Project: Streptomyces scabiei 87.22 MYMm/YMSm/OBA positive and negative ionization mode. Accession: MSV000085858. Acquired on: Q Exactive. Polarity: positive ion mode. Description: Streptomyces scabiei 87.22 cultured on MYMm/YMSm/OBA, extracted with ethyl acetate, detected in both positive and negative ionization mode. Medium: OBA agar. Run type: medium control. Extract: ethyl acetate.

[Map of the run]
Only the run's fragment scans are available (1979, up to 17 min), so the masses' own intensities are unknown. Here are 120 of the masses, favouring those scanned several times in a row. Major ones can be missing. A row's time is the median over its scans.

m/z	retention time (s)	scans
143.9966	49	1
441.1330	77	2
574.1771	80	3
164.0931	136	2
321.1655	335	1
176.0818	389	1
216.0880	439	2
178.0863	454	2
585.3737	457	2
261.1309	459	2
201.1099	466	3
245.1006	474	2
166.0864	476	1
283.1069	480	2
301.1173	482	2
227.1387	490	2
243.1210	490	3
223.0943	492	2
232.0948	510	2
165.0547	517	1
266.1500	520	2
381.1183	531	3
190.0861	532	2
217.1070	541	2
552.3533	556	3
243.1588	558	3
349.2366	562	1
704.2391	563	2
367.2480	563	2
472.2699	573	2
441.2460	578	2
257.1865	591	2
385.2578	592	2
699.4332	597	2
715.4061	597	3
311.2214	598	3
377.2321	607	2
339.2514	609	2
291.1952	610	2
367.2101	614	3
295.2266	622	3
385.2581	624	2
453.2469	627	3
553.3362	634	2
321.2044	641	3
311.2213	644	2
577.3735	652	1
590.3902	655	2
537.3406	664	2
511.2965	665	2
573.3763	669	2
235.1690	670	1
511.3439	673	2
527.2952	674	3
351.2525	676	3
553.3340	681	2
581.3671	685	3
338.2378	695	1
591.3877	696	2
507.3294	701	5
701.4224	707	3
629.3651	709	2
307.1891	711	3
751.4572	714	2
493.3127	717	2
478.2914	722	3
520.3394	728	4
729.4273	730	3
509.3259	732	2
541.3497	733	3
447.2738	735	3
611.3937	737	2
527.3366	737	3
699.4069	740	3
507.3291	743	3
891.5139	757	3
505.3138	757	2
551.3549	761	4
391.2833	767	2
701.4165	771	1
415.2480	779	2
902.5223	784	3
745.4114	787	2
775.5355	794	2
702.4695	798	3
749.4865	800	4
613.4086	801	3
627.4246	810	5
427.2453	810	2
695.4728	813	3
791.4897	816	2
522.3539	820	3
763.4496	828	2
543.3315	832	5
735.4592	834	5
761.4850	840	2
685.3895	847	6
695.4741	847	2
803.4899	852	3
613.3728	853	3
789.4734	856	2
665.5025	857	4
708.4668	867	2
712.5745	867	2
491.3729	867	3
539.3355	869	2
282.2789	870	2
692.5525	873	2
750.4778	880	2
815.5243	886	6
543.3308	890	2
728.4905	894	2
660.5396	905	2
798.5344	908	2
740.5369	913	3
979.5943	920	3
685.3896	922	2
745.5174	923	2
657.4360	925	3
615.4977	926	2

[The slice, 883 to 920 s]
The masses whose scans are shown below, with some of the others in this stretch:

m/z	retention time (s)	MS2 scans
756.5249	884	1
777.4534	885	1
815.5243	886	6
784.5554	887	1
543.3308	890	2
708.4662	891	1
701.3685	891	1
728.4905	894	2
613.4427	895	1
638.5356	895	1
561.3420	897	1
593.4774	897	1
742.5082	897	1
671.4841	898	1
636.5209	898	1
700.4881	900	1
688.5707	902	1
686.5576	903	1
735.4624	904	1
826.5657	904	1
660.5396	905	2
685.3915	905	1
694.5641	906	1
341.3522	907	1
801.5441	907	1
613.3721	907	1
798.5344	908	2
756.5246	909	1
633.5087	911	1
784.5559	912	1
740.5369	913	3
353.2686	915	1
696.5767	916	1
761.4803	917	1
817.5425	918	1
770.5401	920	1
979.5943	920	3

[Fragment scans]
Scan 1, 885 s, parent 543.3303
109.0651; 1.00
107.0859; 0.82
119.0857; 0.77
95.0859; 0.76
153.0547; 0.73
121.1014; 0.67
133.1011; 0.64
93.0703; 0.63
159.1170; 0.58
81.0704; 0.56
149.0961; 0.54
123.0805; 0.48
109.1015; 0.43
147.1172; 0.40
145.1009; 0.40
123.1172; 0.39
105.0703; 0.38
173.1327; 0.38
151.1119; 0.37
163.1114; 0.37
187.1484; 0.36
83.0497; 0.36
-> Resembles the [M+H]+ spectrum of carbenoxolone (CC1(C(=O)O)CCC2(C)CCC3(C)C(=CC(=O)C4C5(C)CCC(OC(=O)CCC(=O)O)C(C)(C)C5CCC43C)C2C1, m/z 571.3629); the precursor differs by -C2H4. 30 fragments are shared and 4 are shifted. Formula C32H46O7, [M+H]+. The link is tentative.
Annotated peaks:
- 81.0704 C6H9+
- 83.0497 C5H7O+
- 93.0703 C7H9+
- 95.0859 C7H11+
- 105.0703 C8H9+
- 107.0859 C8H11+
- 109.0651 C7H9O+
- 109.1015 C8H13+
- 119.0857 C9H11+
- 121.1014 C9H13+
- 123.0805 C8H11O+
- 123.1172 C9H15+
- 133.1011 C10H13+
- 145.1009 C11H13+
- 147.1172 C11H15+
- 149.0961 C10H13O+
- 159.1170 C12H15+
- 163.1114 C11H15O+
- 173.1327 C13H17+
- 187.1484 C14H19+

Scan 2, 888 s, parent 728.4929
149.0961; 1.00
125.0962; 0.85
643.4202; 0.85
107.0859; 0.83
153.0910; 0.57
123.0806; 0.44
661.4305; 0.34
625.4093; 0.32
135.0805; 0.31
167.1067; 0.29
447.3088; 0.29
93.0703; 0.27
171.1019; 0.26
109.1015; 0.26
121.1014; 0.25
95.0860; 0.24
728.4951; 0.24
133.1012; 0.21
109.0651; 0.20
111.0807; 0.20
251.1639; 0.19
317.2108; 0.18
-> Ion C39H70NO11+, likely [M+NH4]+ of C39H66O11; structure open. Confidence 0.99.
Ranked candidates for C39H66O11 [M+NH4]+:
- O-Demethylabierixin, CC(=CC(C)C(=O)O)CCC(O)CC1CC(O)C(C)C2(O1)OC(C)(C1CCC(C)(C3OC(C4OC(O)(CO)C(C)CC4C)CC3C)O1)CC2C (0.05)
- C=CCOC(=O)C(C)C(OC)C(C)C1OC2(CCC(C)(C3CCC(CC)(C4OC(C5OC(O)(CO)C(C)CC5C)CC4C)O3)O2)CC(O)C1C (0.04)
- CC1CC(C)C(O)(CO)OC1C1CC(C)C(C2(C)CCC(C3(C)CC(C)C4(OC(CC5CCC(C)C(C(C)C(=O)O)O5)CC(O)C4C)O3)O2)O1 (in silico) (0.03)
- none of these (0.88)
Annotated peaks:
- 93.0703 C7H9+
- 95.0860 C7H11+
- 107.0859 C8H11+
- 109.0651 C7H9O+
- 109.1015 C8H13+
- 111.0807 C7H11O+
- 121.1014 C9H13+
- 123.0806 C8H11O+
- 125.0962 C8H13O+
- 133.1012 C10H13+
- 135.0805 C9H11O+
- 149.0961 C10H13O+
- 153.0910 C9H13O2+
- 167.1067 C10H15O2+
- 171.1019 C9H15O3+
- 251.1639 C15H23O3+
- 317.2108 C20H29O3+
- 625.4093 C38H57O7+
- 643.4202 C38H59O8+
- 661.4305 C38H61O9+
- 728.4951 C39H70NO11+ precursor

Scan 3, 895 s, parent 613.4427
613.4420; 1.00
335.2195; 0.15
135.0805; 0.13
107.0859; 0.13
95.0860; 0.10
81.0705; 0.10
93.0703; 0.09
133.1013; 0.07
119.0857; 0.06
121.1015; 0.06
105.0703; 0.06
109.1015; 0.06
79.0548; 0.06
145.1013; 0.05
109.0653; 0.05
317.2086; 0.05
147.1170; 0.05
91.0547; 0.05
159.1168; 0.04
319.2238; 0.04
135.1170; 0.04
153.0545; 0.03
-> Fragments with one fitting formula: 159.1168 C12H15+, 153.0545 C8H9O3+, 147.1170 C11H15+, 145.1013 C11H13+, 135.1170 C10H15+, 135.0805 C9H11O+, 133.1013 C10H13+, 121.1015 C9H13+, 119.0857 C9H11+, 109.1015 C8H13+, 109.0653 C7H9O+, 107.0859 C8H11+, 105.0703 C8H9+, 95.0860 C7H11+, 93.0703 C7H9+, 91.0547 C7H7+, 81.0705 C6H9+, 79.0548 C6H7+. No confident formula. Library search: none.

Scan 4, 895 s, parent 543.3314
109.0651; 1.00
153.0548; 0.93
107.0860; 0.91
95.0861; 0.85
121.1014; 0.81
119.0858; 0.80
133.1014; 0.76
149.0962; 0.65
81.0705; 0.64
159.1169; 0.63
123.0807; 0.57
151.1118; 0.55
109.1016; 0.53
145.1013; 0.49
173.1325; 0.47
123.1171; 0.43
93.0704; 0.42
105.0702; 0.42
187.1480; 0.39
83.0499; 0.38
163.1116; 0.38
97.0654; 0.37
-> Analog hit: carbenoxolone | CC1(C(=O)O)CCC2(C)CCC3(C)C(=CC(=O)C4C5(C)CCC(OC(=O)CCC(=O)O)C(C)(C)C5CCC43C)C2C1 | [M+H]+ | delta -28.0313 | -C2H4. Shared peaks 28, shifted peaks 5. That gives C32H46O7 ([M+H]+). Treat the relationship as a lead only.
Annotated peaks:
- 81.0705 C6H9+
- 83.0499 C5H7O+
- 93.0704 C7H9+
- 95.0861 C7H11+
- 105.0702 C8H9+
- 107.0860 C8H11+
- 109.0651 C7H9O+
- 109.1016 C8H13+
- 119.0858 C9H11+
- 121.1014 C9H13+
- 123.0807 C8H11O+
- 123.1171 C9H15+
- 133.1014 C10H13+
- 145.1013 C11H13+
- 149.0962 C10H13O+
- 159.1169 C12H15+
- 163.1116 C11H15O+
- 173.1325 C13H17+
- 187.1480 C14H19+

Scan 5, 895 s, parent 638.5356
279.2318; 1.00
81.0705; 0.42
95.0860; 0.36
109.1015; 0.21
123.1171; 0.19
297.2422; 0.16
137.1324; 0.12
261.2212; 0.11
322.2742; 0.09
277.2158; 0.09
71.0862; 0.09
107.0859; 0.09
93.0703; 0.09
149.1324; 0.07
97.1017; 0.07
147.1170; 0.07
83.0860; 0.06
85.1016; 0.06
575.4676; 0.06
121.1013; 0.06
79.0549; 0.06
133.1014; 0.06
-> Candidate ion formulas, none certain: C38H72NO6+ 0.88. If right, neutral C38H68O6, [M+NH4]+. Assuming C38H72NO6+: fragments: 575.4676 C36H63O5+, 322.2742 C20H36NO2+, 297.2422 C18H33O3+, 279.2318 C18H31O2+, 277.2158 C18H29O2+, 261.2212 C18H29O+, 149.1324 C11H17+, 147.1170 C11H15+, 137.1324 C10H17+, 133.1014 C10H13+, 123.1171 C9H15+, 121.1013 C9H13+, 109.1015 C8H13+, 107.0859 C8H11+, 97.1017 C7H13+, 95.0860 C7H11+, 93.0703 C7H9+, 85.1016 C6H13+, 83.0860 C6H11+, 81.0705 C6H9+, 79.0549 C6H7+, 71.0862 C5H11+. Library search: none.

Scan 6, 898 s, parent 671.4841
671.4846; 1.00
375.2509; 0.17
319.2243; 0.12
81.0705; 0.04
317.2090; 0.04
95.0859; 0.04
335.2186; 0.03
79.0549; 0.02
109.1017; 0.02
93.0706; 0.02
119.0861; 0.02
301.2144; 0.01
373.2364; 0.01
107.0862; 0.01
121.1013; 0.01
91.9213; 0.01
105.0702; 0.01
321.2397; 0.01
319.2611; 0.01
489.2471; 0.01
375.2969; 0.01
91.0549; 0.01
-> Tentative composition C39H68NaO7+.
Annotated peaks:
- 79.0549 C6H7+
- 81.0705 C6H9+
- 91.0549 C7H7+
- 93.0706 C7H9+
- 95.0859 C7H11+
- 105.0702 C8H9+
- 107.0862 C8H11+
- 109.1017 C8H13+
- 119.0861 C9H11+
- 121.1013 C9H13+
- 301.2144 C18H30NaO2+
- 317.2090 C18H30NaO3+
- 319.2243 C18H32NaO3+
- 319.2611 C19H36NaO2+
- 321.2397 C18H34NaO3+
- 373.2364 C21H34NaO4+
- 375.2509 C21H36NaO4+
- 671.4846 C39H68NaO7+ precursor

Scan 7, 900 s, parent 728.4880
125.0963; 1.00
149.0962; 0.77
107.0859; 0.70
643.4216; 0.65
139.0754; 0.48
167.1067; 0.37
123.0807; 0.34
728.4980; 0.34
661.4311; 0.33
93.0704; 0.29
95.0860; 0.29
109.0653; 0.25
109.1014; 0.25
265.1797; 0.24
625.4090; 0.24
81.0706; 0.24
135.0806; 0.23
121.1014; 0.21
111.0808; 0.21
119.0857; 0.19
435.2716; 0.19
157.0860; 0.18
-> Fragments with one fitting formula: 157.0860 C8H13O3+, 149.0962 C10H13O+, 135.0806 C9H11O+, 125.0963 C8H13O+, 123.0807 C8H11O+, 121.1014 C9H13+, 119.0857 C9H11+, 111.0808 C7H11O+, 109.1014 C8H13+, 109.0653 C7H9O+, 107.0859 C8H11+, 95.0860 C7H11+, 93.0704 C7H9+. No confident formula. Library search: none.

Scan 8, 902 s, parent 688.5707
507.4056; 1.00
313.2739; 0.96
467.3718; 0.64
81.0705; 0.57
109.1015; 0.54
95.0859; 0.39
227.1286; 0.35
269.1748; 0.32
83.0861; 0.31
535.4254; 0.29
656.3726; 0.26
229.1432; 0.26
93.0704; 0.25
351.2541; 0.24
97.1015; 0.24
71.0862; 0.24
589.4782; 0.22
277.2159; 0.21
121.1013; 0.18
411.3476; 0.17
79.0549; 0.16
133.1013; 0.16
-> Fragments with one fitting formula: 133.1013 C10H13+, 121.1013 C9H13+, 109.1015 C8H13+, 97.1015 C7H13+, 95.0859 C7H11+, 93.0704 C7H9+, 83.0861 C6H11+, 81.0705 C6H9+. No confident formula. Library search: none.

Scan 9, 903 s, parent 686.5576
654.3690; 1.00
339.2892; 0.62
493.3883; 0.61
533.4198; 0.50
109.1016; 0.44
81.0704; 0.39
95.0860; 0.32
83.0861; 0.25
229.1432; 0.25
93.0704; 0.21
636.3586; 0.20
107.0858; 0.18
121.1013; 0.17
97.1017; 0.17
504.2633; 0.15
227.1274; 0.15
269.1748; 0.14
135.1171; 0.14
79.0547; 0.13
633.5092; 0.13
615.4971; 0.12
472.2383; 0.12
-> Tentative composition C39H76NO8+. Confidence 0.68.
Annotated peaks:
- 79.0547 C6H7+
- 81.0704 C6H9+
- 83.0861 C6H11+
- 93.0704 C7H9+
- 95.0860 C7H11+
- 97.1017 C7H13+
- 107.0858 C8H11+
- 109.1016 C8H13+
- 121.1013 C9H13+
- 135.1171 C10H15+
- 227.1274 C12H19O4+
- 229.1432 C12H21O4+
- 269.1748 C15H25O4+
- 339.2892 C21H39O3+
- 633.5092 C39H69O6+ (loss of 2 H2O + NH3)

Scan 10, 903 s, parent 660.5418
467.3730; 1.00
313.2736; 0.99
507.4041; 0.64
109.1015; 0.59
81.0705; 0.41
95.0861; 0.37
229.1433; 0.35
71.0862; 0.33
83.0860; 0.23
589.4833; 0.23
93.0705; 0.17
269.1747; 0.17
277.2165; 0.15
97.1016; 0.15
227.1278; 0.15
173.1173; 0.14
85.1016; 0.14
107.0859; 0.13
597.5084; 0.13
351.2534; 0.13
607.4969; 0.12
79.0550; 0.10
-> Ion formula C37H74NO8+; adduct and structure open. Confidence 0.99.
Annotated peaks:
- 71.0862 C5H11+
- 79.0550 C6H7+
- 81.0705 C6H9+
- 83.0860 C6H11+
- 85.1016 C6H13+
- 93.0705 C7H9+
- 95.0861 C7H11+
- 97.1016 C7H13+
- 107.0859 C8H11+
- 109.1015 C8H13+
- 173.1173 C9H17O3+
- 227.1278 C12H19O4+
- 229.1433 C12H21O4+
- 269.1747 C15H25O4+
- 277.2165 C18H29O2+
- 313.2736 C19H37O3+
- 351.2534 C21H35O4+
- 589.4833 C37H65O5+
- 597.5084 C36H69O6+ (loss of CH5NO2)

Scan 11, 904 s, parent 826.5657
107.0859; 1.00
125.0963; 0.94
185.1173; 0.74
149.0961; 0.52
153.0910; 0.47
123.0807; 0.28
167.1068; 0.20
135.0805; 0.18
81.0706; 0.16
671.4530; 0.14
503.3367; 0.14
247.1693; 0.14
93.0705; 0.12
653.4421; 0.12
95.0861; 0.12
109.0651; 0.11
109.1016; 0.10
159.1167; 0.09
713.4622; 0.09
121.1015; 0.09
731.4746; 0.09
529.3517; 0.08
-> Tentatively COC1CC(CC2CCC(C)C(C(C)C(=O)O)O2)OC2(OC(C)(C3CCC(C)(C4OC(C5OC(COC(=O)C(C)C)(OC)C(C)CC5C)CC4C)O3)CC2C)C1C or a related isomer (C45H76O12, [M+NH4]+). Confidence 0.51.
Ranked candidates for C45H76O12 [M+NH4]+:
- COC1CC(CC2CCC(C)C(C(C)C(=O)O)O2)OC2(OC(C)(C3CCC(C)(C4OC(C5OC(COC(=O)C(C)C)(OC)C(C)CC5C)CC4C)O3)CC2C)C1C (0.18)
- COC(=O)C(C)C1OC(CC2CC(OC)C(C)C3(O2)OC(C)(C2CCC(C)(C4OC(C5OC(O)(COC(=O)C(C)C)C(C)CC5C)CC4C)O2)CC3C)CCC1C (in silico) (0.03)
- none of these (0.79)
Annotated peaks:
- 81.0706 C6H9+
- 93.0705 C7H9+
- 95.0861 C7H11+
- 107.0859 C8H11+
- 109.0651 C7H9O+
- 109.1016 C8H13+
- 121.1015 C9H13+
- 123.0807 C8H11O+
- 125.0963 C8H13O+
- 135.0805 C9H11O+
- 149.0961 C10H13O+
- 153.0910 C9H13O2+
- 159.1167 C12H15+
- 167.1068 C10H15O2+
- 185.1173 C10H17O3+
- 247.1693 C16H23O2+
- 503.3367 C30H47O6+
- 713.4622 C42H65O9+
- 731.4746 C42H67O10+

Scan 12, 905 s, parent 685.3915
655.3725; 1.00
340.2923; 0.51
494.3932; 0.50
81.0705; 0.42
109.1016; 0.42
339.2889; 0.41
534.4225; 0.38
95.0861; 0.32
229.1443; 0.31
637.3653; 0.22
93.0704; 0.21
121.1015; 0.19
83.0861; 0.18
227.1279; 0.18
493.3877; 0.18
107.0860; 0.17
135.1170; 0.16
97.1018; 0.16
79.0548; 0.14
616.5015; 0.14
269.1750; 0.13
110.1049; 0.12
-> Fragments with one fitting formula: 135.1170 C10H15+, 121.1015 C9H13+, 109.1016 C8H13+, 107.0860 C8H11+, 97.1018 C7H13+, 95.0861 C7H11+, 93.0704 C7H9+, 83.0861 C6H11+, 81.0705 C6H9+, 79.0548 C6H7+. No confident formula. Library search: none.

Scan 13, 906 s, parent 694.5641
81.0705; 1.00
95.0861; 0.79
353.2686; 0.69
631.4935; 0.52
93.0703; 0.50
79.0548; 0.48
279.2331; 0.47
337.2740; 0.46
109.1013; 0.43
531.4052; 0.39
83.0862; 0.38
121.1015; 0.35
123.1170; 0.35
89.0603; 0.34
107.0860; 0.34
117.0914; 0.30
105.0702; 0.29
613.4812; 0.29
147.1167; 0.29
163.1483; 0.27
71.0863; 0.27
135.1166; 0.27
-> Fragments with one fitting formula: 163.1483 C12H19+, 147.1167 C11H15+, 123.1170 C9H15+, 121.1015 C9H13+, 117.0914 C6H13O2+, 109.1013 C8H13+, 107.0860 C8H11+, 105.0702 C8H9+, 95.0861 C7H11+, 93.0703 C7H9+, 89.0603 C4H9O2+, 83.0862 C6H11+, 79.0548 C6H7+. No confident formula. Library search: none.

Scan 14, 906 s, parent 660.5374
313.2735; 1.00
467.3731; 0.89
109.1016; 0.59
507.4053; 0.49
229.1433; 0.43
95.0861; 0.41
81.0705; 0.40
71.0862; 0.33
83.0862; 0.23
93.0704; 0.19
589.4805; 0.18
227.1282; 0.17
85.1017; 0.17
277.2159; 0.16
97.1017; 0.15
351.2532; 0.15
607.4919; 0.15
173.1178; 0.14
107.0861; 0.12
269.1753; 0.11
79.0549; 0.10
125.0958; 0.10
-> Fragments with one fitting formula: 173.1178 C9H17O3+, 109.1016 C8H13+, 107.0861 C8H11+, 97.1017 C7H13+, 95.0861 C7H11+, 93.0704 C7H9+, 85.1017 C6H13+, 83.0862 C6H11+, 81.0705 C6H9+, 79.0549 C6H7+. No confident formula. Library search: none.

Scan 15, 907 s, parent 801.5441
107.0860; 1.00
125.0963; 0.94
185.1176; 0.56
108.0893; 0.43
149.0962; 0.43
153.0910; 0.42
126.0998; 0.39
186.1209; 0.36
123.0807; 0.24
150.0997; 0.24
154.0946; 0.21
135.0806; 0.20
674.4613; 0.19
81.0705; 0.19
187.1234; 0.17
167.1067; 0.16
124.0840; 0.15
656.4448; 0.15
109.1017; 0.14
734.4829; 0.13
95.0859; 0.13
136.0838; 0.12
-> Fragments with one fitting formula: 149.0962 C10H13O+, 135.0806 C9H11O+, 125.0963 C8H13O+, 123.0807 C8H11O+, 109.1017 C8H13+, 107.0860 C8H11+, 95.0859 C7H11+, 81.0705 C6H9+. No confident formula. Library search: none.

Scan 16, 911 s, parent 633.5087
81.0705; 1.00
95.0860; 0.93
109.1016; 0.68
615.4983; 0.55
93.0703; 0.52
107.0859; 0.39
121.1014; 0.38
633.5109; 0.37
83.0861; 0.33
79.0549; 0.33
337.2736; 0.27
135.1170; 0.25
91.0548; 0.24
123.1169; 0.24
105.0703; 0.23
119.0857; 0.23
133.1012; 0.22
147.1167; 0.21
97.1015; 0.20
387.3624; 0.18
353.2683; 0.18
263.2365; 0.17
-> Tentative composition C39H69O6+.
Annotated peaks:
- 79.0549 C6H7+
- 81.0705 C6H9+
- 83.0861 C6H11+
- 91.0548 C7H7+
- 93.0703 C7H9+
- 95.0860 C7H11+
- 97.1015 C7H13+
- 105.0703 C8H9+
- 107.0859 C8H11+
- 109.1016 C8H13+
- 119.0857 C9H11+
- 121.1014 C9H13+
- 123.1169 C9H15+
- 133.1012 C10H13+
- 135.1170 C10H15+
- 147.1167 C11H15+
- 263.2365 C18H31O+
- 337.2736 C21H37O3+
- 353.2683 C21H37O4+
- 387.3624 C27H47O+
- 615.4983 C39H67O5+ (loss of H2O)
- 633.5109 C39H69O6+ precursor

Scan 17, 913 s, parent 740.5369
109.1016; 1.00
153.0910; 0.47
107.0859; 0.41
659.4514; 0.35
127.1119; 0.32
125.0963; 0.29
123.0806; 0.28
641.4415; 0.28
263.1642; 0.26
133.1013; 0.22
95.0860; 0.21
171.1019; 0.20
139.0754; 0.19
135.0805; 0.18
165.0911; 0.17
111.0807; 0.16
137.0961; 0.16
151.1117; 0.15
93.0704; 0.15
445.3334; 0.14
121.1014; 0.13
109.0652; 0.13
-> Fragments with one fitting formula: 171.1019 C9H15O3+, 151.1117 C10H15O+, 137.0961 C9H13O+, 135.0805 C9H11O+, 133.1013 C10H13+, 127.1119 C8H15O+, 125.0963 C8H13O+, 123.0806 C8H11O+, 121.1014 C9H13+, 111.0807 C7H11O+, 109.1016 C8H13+, 109.0652 C7H9O+, 107.0859 C8H11+, 95.0860 C7H11+, 93.0704 C7H9+. No confident formula. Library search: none.

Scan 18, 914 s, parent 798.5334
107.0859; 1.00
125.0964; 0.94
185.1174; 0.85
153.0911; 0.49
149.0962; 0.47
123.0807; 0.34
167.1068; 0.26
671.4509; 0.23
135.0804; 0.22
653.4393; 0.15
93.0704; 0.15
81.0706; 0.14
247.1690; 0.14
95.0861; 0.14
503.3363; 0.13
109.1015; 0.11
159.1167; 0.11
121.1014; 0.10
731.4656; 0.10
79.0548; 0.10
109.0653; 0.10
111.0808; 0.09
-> Tentatively COC(=O)C(C)C1OC(CC2CC(OC)C(C)C3(O2)OC(C)(C2CCC(C)(C4OC(C5OC(O)(COC(C)=O)C(C)CC5C)CC4C)O2)CC3C)CCC1C or a related isomer (C43H72O12, [M+NH4]+). Confidence 0.52.
Ranked candidates for C43H72O12 [M+NH4]+:
- COC(=O)C(C)C1OC(CC2CC(OC)C(C)C3(O2)OC(C)(C2CCC(C)(C4OC(C5OC(O)(COC(C)=O)C(C)CC5C)CC4C)O2)CC3C)CCC1C (0.22)
- COC1CC(CC2CCC(C)C(C(C)C(=O)O)O2)OC2(OC(C)(C3CCC(C)(C4OC(C5OC(COC(C)=O)(OC)C(C)CC5C)CC4C)O3)CC2C)C1C (in silico) (0.03)
- none of these (0.75)
Annotated peaks:
- 79.0548 C6H7+
- 81.0706 C6H9+
- 93.0704 C7H9+
- 95.0861 C7H11+
- 107.0859 C8H11+
- 109.0653 C7H9O+
- 109.1015 C8H13+
- 111.0808 C7H11O+
- 121.1014 C9H13+
- 123.0807 C8H11O+
- 125.0964 C8H13O+
- 135.0804 C9H11O+
- 149.0962 C10H13O+
- 153.0911 C9H13O2+
- 159.1167 C12H15+
- 167.1068 C10H15O2+
- 185.1174 C10H17O3+
- 247.1690 C16H23O2+
- 503.3363 C30H47O6+

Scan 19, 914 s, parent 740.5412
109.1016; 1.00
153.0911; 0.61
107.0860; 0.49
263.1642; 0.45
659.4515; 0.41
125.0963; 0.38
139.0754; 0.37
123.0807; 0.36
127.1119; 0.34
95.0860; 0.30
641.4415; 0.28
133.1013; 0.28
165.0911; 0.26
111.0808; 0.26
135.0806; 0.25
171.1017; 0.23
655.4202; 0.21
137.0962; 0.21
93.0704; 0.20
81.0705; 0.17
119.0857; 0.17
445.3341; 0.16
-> Fragments with one fitting formula: 171.1017 C9H15O3+, 137.0962 C9H13O+, 135.0806 C9H11O+, 133.1013 C10H13+, 127.1119 C8H15O+, 125.0963 C8H13O+, 123.0807 C8H11O+, 119.0857 C9H11+, 111.0808 C7H11O+, 109.1016 C8H13+, 107.0860 C8H11+, 95.0860 C7H11+, 93.0704 C7H9+, 81.0705 C6H9+. Candidate ion formulas, none certain: C38H79NO10P+ 0.23. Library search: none.

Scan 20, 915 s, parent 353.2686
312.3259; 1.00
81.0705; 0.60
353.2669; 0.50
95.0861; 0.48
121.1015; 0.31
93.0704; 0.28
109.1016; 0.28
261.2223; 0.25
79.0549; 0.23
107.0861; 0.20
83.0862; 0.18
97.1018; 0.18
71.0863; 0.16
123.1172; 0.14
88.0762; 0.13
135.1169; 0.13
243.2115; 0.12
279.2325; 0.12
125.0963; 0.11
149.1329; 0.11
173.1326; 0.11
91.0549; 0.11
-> Ion formula C21H37O4+; adduct and structure open. Confidence 1.00.
Annotated peaks:
- 71.0863 C5H11+
- 79.0549 C6H7+
- 81.0705 C6H9+
- 83.0862 C6H11+
- 91.0549 C7H7+
- 93.0704 C7H9+
- 95.0861 C7H11+
- 97.1018 C7H13+
- 107.0861 C8H11+
- 109.1016 C8H13+
- 121.1015 C9H13+
- 123.1172 C9H15+
- 125.0963 C8H13O+
- 135.1169 C10H15+
- 149.1329 C11H17+
- 173.1326 C13H17+
- 243.2115 C18H27+
- 261.2223 C18H29O+ (loss of C3H8O3)
- 279.2325 C18H31O2+ (loss of C3H6O2)
- 353.2669 C21H37O4+ precursor

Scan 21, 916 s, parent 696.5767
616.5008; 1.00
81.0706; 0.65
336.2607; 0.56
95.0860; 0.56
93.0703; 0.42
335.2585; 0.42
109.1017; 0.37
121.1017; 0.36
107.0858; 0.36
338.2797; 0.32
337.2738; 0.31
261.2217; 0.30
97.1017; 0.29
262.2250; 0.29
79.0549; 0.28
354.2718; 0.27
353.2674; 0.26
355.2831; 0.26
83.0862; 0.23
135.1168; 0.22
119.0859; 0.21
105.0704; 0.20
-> Tentative composition C41H78NO7+. Confidence 0.86.
Annotated peaks:
- 79.0549 C6H7+
- 81.0706 C6H9+
- 83.0862 C6H11+
- 93.0703 C7H9+
- 95.0860 C7H11+
- 97.1017 C7H13+
- 105.0704 C8H9+
- 107.0858 C8H11+
- 109.1017 C8H13+
- 119.0859 C9H11+
- 121.1017 C9H13+
- 135.1168 C10H15+
- 261.2217 C18H29O+
- 335.2585 C21H35O3+
- 337.2738 C21H37O3+

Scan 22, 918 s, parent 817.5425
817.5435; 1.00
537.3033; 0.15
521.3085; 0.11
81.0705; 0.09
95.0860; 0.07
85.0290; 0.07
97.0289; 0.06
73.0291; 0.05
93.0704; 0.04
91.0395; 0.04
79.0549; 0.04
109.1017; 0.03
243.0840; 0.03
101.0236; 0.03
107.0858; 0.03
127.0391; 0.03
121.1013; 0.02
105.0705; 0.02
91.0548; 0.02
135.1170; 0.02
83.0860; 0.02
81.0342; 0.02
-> Fragments with one fitting formula: 135.1170 C10H15+, 127.0391 C6H7O3+, 121.1013 C9H13+, 109.1017 C8H13+, 107.0858 C8H11+, 105.0705 C8H9+, 101.0236 C4H5O3+, 97.0289 C5H5O2+, 95.0860 C7H11+, 93.0704 C7H9+, 91.0548 C7H7+, 91.0395 C3H7O3+, 85.0290 C4H5O2+, 83.0860 C6H11+, 81.0705 C6H9+. No confident formula. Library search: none.

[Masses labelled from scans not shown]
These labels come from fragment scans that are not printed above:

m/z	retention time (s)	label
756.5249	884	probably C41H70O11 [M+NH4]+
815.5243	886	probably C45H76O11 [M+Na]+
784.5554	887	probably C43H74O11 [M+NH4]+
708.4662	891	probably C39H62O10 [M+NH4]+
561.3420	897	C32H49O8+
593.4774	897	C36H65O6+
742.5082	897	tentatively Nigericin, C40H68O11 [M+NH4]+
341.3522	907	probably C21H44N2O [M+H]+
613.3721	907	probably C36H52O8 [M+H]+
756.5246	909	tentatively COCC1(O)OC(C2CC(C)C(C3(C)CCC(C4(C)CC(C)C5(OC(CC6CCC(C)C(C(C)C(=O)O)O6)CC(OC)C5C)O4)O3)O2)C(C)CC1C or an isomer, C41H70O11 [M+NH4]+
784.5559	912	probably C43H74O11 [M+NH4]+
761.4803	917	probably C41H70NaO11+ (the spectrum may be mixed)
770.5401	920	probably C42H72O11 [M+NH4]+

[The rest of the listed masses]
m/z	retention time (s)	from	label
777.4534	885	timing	probably [M+K]+ of the molecule that gives 756.5249 (C41H70O11)
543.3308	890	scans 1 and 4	probably C32H46O7 [M+H]+
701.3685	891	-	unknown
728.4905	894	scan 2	probably C39H66O11 [M+NH4]+
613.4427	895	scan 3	unknown
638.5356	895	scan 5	unknown
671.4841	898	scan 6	tentatively C39H68NaO7+
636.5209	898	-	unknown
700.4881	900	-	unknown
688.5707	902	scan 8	unknown
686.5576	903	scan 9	tentatively C39H76NO8+
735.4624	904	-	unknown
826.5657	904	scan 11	tentatively COC1CC(CC2CCC(C)C(C(C)C(=O)O)O2)OC2(OC(C)(C3CCC(C)(C4OC(C5OC(COC(=O)C(C)C)(OC)C(C)CC5C)CC4C)O3)CC2C)C1C or an isomer, C45H76O12 [M+NH4]+
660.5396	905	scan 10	C37H74NO8+
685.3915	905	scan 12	unknown
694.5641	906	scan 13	unknown
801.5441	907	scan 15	unknown
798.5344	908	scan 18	tentatively COC(=O)C(C)C1OC(CC2CC(OC)C(C)C3(O2)OC(C)(C2CCC(C)(C4OC(C5OC(O)(COC(C)=O)C(C)CC5C)CC4C)O2)CC3C)CCC1C or an isomer, C43H72O12 [M+NH4]+
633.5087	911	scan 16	tentatively C39H69O6+
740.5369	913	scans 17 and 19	unknown
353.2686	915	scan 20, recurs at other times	C21H37O4+ (perhaps background, or a peak's tail)
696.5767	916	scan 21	tentatively C41H78NO7+
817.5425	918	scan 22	unknown
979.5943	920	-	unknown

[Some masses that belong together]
- At 884 s, 2 masses probably come from one molecule, C41H70O11: 756.5249 [M+NH4]+ and 777.4534 [M+K]+.